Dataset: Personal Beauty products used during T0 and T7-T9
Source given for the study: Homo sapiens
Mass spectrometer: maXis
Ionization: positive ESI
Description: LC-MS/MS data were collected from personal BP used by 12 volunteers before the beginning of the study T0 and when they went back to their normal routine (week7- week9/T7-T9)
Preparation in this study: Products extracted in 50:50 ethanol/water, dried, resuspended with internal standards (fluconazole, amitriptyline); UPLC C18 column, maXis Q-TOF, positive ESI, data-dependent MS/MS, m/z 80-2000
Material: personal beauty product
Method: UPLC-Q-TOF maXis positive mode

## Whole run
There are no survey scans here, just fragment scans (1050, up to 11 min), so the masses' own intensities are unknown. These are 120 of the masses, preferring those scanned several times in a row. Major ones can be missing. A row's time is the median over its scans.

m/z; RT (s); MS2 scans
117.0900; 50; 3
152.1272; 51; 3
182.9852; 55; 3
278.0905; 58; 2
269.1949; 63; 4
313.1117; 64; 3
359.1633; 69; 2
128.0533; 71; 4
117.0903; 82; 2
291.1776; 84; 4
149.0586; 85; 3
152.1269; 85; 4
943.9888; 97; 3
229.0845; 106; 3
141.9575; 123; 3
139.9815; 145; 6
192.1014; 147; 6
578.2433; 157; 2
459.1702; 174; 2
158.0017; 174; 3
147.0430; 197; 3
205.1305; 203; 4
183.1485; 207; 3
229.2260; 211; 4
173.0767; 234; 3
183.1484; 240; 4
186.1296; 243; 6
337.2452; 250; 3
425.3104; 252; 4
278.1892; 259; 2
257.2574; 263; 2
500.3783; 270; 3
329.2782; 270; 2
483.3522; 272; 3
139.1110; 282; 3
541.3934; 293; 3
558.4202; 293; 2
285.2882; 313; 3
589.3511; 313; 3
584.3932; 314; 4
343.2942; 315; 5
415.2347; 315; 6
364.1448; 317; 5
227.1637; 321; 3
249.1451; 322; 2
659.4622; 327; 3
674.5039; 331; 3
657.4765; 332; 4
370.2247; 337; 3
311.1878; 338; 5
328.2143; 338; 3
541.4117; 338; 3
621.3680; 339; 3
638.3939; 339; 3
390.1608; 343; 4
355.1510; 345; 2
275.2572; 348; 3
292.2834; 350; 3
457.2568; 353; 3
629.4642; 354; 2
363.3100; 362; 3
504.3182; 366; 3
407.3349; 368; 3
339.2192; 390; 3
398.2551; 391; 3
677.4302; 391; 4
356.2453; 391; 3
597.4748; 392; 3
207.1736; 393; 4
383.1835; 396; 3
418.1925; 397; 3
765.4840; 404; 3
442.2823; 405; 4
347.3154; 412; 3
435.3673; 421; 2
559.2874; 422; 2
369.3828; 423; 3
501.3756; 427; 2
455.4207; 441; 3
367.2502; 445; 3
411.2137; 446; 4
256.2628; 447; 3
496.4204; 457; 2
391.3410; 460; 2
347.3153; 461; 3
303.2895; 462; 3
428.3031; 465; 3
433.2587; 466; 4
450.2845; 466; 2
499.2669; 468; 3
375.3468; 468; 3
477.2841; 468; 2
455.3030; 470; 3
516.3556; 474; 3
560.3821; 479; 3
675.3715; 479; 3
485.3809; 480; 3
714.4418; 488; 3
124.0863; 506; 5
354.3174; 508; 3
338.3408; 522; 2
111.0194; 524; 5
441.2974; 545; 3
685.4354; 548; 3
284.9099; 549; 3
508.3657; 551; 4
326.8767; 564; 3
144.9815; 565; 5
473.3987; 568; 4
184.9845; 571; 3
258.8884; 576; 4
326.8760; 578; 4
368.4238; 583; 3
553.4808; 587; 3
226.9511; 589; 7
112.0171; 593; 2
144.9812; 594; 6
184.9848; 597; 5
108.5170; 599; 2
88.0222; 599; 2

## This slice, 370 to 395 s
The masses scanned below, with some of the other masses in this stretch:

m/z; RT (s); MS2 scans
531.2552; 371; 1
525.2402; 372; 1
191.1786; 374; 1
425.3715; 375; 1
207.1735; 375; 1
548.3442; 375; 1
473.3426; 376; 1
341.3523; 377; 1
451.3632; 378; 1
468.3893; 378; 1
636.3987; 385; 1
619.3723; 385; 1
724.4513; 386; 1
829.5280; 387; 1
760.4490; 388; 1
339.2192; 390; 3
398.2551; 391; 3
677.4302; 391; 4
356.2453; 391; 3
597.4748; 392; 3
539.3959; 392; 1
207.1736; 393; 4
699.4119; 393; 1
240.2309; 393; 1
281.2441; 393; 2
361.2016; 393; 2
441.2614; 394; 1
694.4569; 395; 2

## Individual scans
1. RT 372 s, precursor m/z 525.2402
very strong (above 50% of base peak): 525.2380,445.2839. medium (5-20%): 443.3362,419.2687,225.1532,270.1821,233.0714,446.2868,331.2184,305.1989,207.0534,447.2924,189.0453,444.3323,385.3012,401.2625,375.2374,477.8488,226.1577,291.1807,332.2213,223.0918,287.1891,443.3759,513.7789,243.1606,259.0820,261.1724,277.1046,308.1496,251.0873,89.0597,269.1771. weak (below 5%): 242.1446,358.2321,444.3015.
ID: Neutral losses: SO3 to 445.2839. Low-mass fragments fit 89.0597 C4H9O2+.

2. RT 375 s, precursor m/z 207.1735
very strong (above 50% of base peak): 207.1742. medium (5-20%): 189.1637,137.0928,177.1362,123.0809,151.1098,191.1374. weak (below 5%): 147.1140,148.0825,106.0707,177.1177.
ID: [M+H]+ of C14H22O; best candidate, uncertain: Cashmeran, CC1C(C)(C)C2=C(C(=O)CCC2)C1(C)C.

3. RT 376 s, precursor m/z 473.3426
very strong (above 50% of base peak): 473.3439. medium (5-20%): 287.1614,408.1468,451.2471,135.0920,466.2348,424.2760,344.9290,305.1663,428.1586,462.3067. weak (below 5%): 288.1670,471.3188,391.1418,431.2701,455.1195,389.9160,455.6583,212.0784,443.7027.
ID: Best ion formula, uncertain: C24H50NaO7+. This ion alone may not settle the call.

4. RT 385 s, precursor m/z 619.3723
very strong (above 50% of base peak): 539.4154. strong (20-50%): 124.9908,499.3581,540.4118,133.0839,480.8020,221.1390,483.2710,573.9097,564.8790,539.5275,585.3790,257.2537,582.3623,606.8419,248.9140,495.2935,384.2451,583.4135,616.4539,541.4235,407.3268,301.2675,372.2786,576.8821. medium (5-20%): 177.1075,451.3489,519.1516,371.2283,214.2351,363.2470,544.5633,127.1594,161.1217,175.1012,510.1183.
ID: Best ion formula, uncertain: C28H59O12S+. This ion alone may not settle the call. Much of the strong signal is not assigned to this ion.

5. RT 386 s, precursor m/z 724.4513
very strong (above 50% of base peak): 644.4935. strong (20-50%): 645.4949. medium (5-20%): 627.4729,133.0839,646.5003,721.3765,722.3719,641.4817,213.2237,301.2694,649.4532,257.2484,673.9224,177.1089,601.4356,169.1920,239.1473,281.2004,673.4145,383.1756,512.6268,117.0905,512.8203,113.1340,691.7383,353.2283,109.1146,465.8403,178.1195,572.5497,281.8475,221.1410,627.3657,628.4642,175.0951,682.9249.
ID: Neutral losses: SO3 to 644.4935.

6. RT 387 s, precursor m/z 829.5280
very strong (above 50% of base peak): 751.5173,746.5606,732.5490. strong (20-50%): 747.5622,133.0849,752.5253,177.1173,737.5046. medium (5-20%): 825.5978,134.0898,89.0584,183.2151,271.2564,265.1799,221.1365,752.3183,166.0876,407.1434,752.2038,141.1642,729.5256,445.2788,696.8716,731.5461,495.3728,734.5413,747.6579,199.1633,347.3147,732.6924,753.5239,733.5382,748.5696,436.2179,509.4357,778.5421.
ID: Neutral losses: H3PO4 to 731.5461. Low-mass fragments fit 141.1642 C10H21+, 89.0584 C4H9O2+. Possible markers: 89.0584 (polyethylene glycol unit).

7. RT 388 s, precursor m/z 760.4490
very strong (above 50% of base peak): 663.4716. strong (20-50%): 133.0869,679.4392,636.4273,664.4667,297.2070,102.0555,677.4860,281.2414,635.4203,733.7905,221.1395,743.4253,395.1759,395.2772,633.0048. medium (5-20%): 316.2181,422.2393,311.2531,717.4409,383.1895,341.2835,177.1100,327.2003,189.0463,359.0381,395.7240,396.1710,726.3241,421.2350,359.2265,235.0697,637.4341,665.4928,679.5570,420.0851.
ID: Neutral losses: NH3 to 743.4253, HNCO to 717.4409. Low-mass fragments fit 102.0555 C4H8NO2+.

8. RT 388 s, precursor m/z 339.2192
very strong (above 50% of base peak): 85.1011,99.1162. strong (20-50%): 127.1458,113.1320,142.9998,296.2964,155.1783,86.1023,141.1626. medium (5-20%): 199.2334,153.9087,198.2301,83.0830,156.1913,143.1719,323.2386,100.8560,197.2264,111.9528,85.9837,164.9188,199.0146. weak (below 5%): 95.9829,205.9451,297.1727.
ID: Low-mass fragments fit 155.1783 C11H23+, 141.1626 C10H21+, 113.1320 C8H17+, 99.1162 C7H15+, 85.1011 C6H13+.

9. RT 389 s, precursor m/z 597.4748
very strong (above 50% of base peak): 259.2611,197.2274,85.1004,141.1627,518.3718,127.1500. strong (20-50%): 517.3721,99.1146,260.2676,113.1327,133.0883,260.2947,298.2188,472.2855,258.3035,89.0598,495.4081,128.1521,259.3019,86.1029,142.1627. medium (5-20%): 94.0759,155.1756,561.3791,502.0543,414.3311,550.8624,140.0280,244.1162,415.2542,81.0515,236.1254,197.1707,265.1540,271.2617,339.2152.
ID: Best ion formula, uncertain: C35H65O7+. This scan alone may not settle the call. Much of the strong signal is not assigned to this ion.

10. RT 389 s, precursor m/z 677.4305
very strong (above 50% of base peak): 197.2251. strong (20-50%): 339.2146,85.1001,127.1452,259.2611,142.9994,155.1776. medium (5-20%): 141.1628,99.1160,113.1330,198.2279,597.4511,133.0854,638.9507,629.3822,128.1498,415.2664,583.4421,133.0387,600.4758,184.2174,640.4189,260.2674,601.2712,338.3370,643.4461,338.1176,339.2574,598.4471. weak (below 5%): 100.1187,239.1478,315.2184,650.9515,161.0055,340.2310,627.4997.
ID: Low-mass fragments fit 141.1628 C10H21+, 113.1330 C8H17+, 99.1160 C7H15+, 85.1001 C6H13+.

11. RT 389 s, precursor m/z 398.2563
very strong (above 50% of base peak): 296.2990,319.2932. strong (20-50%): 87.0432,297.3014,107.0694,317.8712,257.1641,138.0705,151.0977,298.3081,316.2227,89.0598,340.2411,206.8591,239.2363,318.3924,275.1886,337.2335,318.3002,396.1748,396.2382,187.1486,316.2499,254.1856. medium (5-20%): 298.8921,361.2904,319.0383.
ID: Neutral losses: SO3 to 318.3002. Low-mass fragments fit 107.0694 C4H11O3+, 89.0598 C4H9O2+, 87.0432 C4H7O2+. Possible markers: 89.0598 (polyethylene glycol unit).

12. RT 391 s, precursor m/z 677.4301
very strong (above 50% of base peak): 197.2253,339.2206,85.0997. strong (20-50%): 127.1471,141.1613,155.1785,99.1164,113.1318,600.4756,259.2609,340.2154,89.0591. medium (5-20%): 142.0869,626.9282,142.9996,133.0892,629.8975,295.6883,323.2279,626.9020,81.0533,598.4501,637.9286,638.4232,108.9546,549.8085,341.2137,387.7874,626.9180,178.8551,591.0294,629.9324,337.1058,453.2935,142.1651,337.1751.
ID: Possibly a dimer of the ion at 339.2206. Low-mass fragments fit 155.1785 C11H23+, 127.1471 C9H19+, 113.1318 C8H17+, 99.1164 C7H15+, 89.0591 C4H9O2+, 85.0997 C6H13+. Possible markers: 89.0591 (polyethylene glycol unit).

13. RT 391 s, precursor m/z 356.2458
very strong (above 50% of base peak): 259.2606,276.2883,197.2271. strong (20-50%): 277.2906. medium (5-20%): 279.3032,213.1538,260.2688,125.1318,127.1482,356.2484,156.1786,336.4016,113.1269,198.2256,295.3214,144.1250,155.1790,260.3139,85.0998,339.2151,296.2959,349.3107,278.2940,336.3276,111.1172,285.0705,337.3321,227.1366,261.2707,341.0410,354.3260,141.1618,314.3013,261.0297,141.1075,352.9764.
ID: Neutral losses: SO3 to 276.2883. Low-mass fragments fit 155.1790 C11H23+, 127.1482 C9H19+, 125.1318 C9H17+, 111.1172 C8H15+, 85.0998 C6H13+.

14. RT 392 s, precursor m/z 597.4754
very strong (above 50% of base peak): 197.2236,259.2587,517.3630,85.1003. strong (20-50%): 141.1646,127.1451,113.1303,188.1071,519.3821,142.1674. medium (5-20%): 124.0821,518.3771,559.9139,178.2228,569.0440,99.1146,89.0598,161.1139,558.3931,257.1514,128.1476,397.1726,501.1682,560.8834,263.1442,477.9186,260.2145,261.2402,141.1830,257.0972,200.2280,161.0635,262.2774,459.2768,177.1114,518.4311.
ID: Best ion formula, uncertain: C35H65O7+. This scan alone may not settle the call. Much of the strong signal is not assigned to this ion.

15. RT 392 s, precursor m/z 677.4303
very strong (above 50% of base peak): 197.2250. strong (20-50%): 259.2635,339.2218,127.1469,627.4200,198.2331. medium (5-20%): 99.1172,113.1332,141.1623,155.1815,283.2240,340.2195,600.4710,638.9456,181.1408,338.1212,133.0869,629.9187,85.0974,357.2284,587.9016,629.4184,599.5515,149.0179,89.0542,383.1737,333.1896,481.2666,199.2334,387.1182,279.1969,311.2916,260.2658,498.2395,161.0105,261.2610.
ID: Low-mass fragments fit 141.1623 C10H21+, 127.1469 C9H19+, 113.1332 C8H17+, 99.1172 C7H15+.

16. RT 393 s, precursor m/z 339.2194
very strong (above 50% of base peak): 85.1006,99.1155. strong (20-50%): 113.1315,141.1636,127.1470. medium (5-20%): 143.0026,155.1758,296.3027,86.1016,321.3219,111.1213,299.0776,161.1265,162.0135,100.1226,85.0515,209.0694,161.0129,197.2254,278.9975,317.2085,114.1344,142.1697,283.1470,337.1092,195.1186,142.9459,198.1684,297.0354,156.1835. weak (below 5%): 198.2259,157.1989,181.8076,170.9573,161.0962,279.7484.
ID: Low-mass fragments fit 141.1636 C10H21+, 127.1470 C9H19+, 113.1315 C8H17+, 99.1155 C7H15+, 85.1006 C6H13+. Candidate ion formulas, none certain: C20H27N4O+, score 0.09.

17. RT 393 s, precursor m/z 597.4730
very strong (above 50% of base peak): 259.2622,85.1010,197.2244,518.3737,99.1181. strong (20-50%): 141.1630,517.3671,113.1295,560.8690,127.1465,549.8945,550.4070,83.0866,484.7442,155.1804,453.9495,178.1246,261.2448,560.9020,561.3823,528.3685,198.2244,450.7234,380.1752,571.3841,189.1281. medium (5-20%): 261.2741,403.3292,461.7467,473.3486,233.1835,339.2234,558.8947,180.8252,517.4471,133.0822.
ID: Best ion formula, uncertain: C35H65O7+. Much of the strong signal is not assigned to this ion.

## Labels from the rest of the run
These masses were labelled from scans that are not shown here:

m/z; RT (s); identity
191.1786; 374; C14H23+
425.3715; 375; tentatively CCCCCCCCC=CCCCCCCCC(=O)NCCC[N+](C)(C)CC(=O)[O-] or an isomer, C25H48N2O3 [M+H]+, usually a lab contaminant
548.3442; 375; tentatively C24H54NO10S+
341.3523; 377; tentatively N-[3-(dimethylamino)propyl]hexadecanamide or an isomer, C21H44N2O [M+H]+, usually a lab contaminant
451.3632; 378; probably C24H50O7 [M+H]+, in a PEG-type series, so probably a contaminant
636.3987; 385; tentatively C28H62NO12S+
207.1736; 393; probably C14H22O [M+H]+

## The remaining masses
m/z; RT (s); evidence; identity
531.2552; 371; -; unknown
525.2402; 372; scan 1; unknown
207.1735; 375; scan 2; tentatively Cashmeran, C14H22O [M+H]+
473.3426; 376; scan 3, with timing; probably [M+Na]+ of the molecule that gives 451.3632 (C24H50O7), in a PEG-type series, so probably a contaminant
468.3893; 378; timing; probably [M+NH4]+ of the molecule that gives 451.3632 (C24H50O7), in a PEG-type series, so probably a contaminant
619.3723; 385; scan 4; tentatively C28H59O12S+ (the spectrum may be mixed)
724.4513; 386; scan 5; unknown
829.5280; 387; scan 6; unknown
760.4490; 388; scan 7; unknown
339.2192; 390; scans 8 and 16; unknown
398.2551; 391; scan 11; unknown
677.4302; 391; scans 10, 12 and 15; unknown
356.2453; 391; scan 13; unknown
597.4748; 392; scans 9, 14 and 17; tentatively C35H65O7+ (the spectrum may be mixed)
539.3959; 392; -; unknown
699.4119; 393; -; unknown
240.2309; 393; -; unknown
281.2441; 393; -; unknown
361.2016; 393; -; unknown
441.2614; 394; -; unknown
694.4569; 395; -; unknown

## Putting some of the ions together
- At 378 s, 3 masses probably come from one molecule, C24H50O7, in a PEG-type series, so probably a contaminant: 451.3632 [M+H]+, 473.3426 [M+Na]+ and 468.3893 [M+NH4]+.